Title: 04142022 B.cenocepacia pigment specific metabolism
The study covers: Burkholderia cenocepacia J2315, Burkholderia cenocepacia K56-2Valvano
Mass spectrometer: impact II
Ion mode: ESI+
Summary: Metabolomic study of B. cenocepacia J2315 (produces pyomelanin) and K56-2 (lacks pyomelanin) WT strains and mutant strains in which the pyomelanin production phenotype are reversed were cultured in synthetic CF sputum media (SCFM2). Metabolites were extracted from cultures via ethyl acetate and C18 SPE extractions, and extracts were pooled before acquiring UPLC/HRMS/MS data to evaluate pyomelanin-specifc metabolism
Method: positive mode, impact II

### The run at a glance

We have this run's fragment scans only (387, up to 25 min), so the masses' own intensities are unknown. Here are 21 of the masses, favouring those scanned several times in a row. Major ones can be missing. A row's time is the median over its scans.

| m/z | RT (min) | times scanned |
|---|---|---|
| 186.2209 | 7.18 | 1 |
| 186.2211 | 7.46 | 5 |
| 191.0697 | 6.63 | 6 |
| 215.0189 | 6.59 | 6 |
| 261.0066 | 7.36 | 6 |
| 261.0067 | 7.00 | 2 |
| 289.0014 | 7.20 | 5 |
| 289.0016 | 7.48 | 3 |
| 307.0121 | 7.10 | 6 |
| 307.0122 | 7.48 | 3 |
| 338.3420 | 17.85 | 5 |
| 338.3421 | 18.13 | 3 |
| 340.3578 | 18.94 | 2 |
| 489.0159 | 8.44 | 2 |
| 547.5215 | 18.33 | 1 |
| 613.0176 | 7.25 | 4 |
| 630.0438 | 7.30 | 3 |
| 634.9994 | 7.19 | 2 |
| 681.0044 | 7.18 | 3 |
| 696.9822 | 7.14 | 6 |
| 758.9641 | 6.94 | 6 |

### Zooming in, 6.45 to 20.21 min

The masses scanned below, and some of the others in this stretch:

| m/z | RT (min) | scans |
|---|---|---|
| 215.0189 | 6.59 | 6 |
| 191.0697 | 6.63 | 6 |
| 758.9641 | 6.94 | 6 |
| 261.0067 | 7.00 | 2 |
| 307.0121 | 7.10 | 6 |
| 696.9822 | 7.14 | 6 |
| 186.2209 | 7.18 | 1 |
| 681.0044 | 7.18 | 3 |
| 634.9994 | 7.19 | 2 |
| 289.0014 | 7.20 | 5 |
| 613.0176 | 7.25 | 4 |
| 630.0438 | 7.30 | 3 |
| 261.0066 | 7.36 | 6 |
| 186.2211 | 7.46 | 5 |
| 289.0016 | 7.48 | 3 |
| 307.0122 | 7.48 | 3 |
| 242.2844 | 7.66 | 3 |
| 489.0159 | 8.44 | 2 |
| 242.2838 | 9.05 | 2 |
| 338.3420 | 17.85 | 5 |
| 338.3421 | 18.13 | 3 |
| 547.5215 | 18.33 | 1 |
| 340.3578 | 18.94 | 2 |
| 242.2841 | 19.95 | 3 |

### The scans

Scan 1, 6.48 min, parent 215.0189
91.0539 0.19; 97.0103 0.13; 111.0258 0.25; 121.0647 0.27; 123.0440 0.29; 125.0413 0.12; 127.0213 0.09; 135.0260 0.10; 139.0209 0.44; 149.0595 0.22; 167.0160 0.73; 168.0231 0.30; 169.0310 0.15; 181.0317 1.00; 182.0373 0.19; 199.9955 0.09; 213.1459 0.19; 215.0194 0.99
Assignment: Ion C9H11O2S2+, likely [M+H]+ of C9H10O2S2; structure open.
Candidates for C9H10O2S2 [M+H]+, with the chance of each: CSC1=C(SC)C(=O)C(C)=CC1=O 0.22; CSC1=CC(=O)C(C)=C(SC)C1=O (in silico) 0.08; CSC1=CC(=O)C(SC)=C(C)C1=O (in silico) 0.04; none of these 0.66
Assigned peaks: 91.0539: C7H7+; 97.0103: C5H5S+; 111.0258: C6H7S+; 121.0647: C8H9O+ loss of CH2OS2; 123.0440: C7H7O2+ loss of C2H4S2; 125.0413: C7H9S+ loss of C2H2O2S; 127.0213: C6H7OS+ loss of C3H4OS; 135.0260: C8H7S+ loss of CH4O2S; 139.0209: C7H7OS+ loss of C2H4OS; 149.0595: C9H9O2+ loss of H2S2; 167.0160: C8H7O2S+ loss of CH4S; 169.0310: C8H9O2S+ loss of CH2S; 181.0317: C9H9O2S+ loss of H2S; 215.0194: C9H11O2S2+ precursor

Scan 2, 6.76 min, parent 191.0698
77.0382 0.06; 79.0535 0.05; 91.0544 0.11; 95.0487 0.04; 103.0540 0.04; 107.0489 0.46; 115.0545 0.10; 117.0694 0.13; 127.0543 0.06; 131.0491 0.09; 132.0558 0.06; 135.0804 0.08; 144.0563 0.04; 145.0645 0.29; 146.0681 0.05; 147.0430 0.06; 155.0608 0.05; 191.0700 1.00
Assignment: Ion C11H11O3+, likely [M+H]+ of C11H10O3; structure open.
Assigned peaks: 77.0382: C6H5+; 79.0535: C6H7+; 91.0544: C7H7+; 95.0487: C6H7O+ loss of C5H4O2; 103.0540: C8H7+ loss of C3H4O3; 107.0489: C7H7O+ loss of C4H4O2; 115.0545: C9H7+ loss of C2H4O3; 117.0694: C9H9+ loss of C2H2O3; 127.0543: C10H7+ loss of CH2O2 + H2O; 131.0491: C9H7O+ loss of C2H4O2; 135.0804: C9H11O+ loss of C2O2; 145.0645: C10H9O+ loss of CH2O2; 147.0430: C9H7O2+ loss of C2H4O; 191.0700: C11H11O3+ precursor

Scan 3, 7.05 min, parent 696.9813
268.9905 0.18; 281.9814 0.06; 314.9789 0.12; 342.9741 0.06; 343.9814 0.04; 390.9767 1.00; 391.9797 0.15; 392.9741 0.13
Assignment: Reads as inorganic or metal-containing ion.

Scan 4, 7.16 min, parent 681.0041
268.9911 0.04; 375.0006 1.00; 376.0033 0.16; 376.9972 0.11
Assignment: Tentative formulas, best first: C22H17O25+ 0.21. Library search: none.

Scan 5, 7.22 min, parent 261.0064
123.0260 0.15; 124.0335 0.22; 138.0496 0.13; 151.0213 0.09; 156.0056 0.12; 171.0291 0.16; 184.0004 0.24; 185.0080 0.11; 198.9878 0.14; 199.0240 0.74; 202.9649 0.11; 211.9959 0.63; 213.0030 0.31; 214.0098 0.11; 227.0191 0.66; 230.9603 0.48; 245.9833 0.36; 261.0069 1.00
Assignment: The ion is C10H13O2S3+. Likely class: Organooxygen compounds.
Assigned peaks: 123.0260: C7H7S+; 151.0213: C8H7OS+; 171.0291: C8H11S2+ loss of C2H2O2S; 185.0080: C8H9OS2+ loss of C2H4OS; 198.9878: C8H7O2S2+ loss of C2H6S; 199.0240: C9H11OS2+ loss of CH2OS; 202.9649: C7H7OS3+ loss of C3H6O; 213.0030: C9H9O2S2+ loss of CH4S; 227.0191: C10H11O2S2+ loss of H2S; 230.9603: C8H7O2S3+ loss of C2H6; 261.0069: C10H13O2S3+ precursor

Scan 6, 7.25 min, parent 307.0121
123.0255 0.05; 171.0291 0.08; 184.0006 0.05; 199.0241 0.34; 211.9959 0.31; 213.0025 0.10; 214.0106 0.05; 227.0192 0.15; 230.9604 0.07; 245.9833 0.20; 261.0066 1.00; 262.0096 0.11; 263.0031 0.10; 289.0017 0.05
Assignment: Level 2: C11H14O4S3 | [M+H]+ | CSc1c(O)c(SC)c(SC)c(O)c1CC(=O)O Isomers are not excluded.
Assigned peaks: 171.0291: C8H11S2+; 199.0241: C9H11OS2+; 213.0025: C9H9O2S2+ loss of C2H6O2S; 227.0192: C10H11O2S2+ loss of CH4O2S; 230.9604: C8H7O2S3+ loss of C3H8O2; 261.0066: C10H13O2S3+ loss of CH2O2; 289.0017: C11H13O3S3+ loss of H2O

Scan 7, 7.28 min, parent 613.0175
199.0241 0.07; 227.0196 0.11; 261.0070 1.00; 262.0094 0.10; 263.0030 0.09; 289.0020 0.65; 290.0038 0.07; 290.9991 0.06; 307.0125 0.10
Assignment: Tentative formulas, best first: C19H17O23+ 0.16. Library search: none.

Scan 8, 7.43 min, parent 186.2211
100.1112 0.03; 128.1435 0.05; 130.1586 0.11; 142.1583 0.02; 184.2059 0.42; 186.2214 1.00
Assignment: The ion is C12H28N+.

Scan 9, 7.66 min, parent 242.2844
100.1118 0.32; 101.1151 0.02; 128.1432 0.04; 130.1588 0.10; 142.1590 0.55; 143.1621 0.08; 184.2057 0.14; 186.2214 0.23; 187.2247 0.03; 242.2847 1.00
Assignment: Tentatively Tetrabutylammonium, CCCC[N+](CCCC)(CCCC)CCCC (C16H36N, [M]+). Likely class: Organonitrogen compounds.
Candidates for C16H36N [M]+, with the chance of each: Tetrabutylammonium, CCCC[N+](CCCC)(CCCC)CCCC 0.65; none of these 0.35
Assigned peaks: 100.1118: C6H14N+; 128.1432: C8H18N+; 130.1588: C8H20N+; 142.1590: C9H20N+; 184.2057: C12H26N+ loss of C4H10; 186.2214: C12H28N+ loss of C4H8; 242.2847: C16H36N+ precursor

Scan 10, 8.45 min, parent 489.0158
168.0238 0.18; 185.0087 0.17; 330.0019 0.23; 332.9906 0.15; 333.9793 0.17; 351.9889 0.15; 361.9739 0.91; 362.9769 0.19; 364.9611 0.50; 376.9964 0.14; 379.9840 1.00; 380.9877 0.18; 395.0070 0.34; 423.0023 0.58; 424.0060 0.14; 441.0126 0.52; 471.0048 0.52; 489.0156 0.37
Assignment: Neutral losses: H2O to 471.0048, CH4S to 441.0126. No formula scored well. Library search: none.

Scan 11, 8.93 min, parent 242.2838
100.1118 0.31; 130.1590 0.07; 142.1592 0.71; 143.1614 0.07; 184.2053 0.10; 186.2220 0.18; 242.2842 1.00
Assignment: Level 2: Tetrabutylammonium | C16H36N | [M]+ | CCCC[N+](CCCC)(CCCC)CCCC A positional isomer or stereoisomer could give the same spectrum. Compound class: Organic nitrogen compounds / Organonitrogen compounds.
Assigned peaks: 100.1118: C6H14N+; 130.1590: C8H20N+; 142.1592: C9H20N+; 184.2053: C12H26N+ loss of C4H10; 186.2220: C12H28N+ loss of C4H8; 242.2842: C16H36N+ precursor

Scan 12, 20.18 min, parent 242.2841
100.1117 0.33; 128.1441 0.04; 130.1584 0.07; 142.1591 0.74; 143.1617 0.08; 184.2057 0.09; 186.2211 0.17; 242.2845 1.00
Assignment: Putatively Tetrabutylammonium (C16H36N, [M]+): C(CCC)[N+](CCCC)(CCCC)CCCC.
Assigned peaks: 100.1117: C6H14N+; 128.1441: C8H18N+; 130.1584: C8H20N+; 142.1591: C9H20N+; 184.2057: C12H26N+ loss of C4H10; 186.2211: C12H28N+ loss of C4H8; 242.2845: C16H36N+ precursor

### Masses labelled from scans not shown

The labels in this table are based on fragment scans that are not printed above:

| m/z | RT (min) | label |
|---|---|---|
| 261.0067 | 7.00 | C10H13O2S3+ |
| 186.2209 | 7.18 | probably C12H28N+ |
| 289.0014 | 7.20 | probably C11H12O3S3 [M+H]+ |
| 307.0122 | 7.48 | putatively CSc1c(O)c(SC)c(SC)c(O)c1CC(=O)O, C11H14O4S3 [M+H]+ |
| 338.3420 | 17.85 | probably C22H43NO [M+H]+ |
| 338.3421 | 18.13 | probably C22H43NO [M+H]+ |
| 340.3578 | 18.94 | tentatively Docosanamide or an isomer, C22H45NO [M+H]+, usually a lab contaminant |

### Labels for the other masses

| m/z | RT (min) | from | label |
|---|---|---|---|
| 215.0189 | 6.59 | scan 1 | probably C9H10O2S2 [M+H]+ |
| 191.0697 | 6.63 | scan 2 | probably C11H10O3 [M+H]+ |
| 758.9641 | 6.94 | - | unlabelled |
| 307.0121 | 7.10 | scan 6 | putatively CSc1c(O)c(SC)c(SC)c(O)c1CC(=O)O, C11H14O4S3 [M+H]+ |
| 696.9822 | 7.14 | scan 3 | probably an inorganic or metal-containing ion |
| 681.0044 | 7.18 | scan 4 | unlabelled |
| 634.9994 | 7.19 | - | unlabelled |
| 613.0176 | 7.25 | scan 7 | unlabelled |
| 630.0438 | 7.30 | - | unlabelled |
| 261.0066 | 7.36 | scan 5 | C10H13O2S3+ |
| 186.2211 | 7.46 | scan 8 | probably C12H28N+ |
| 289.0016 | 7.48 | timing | probably [M+H-H2O]+ of the molecule that gives 307.0122 (putatively CSc1c(O)c(SC)c(SC)c(O)c1CC(=O)O) |
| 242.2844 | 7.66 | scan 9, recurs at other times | tentatively Tetrabutylammonium, C16H36N [M]+, usually a lab contaminant (perhaps background, or a peak's tail) |
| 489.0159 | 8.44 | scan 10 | unlabelled |
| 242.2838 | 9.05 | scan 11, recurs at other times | putatively Tetrabutylammonium, C16H36N [M]+, usually a lab contaminant (perhaps background, or a peak's tail) |
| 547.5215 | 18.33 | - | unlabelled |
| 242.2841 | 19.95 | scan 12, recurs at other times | putatively Tetrabutylammonium, C16H36N [M]+, usually a lab contaminant (perhaps background, or a peak's tail) |

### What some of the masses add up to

- At 7.48 min, 2 masses probably come from one molecule, putatively CSc1c(O)c(SC)c(SC)c(O)c1CC(=O)O (C11H14O4S3): 307.0122 [M+H]+ and 289.0016 [M+H-H2O]+.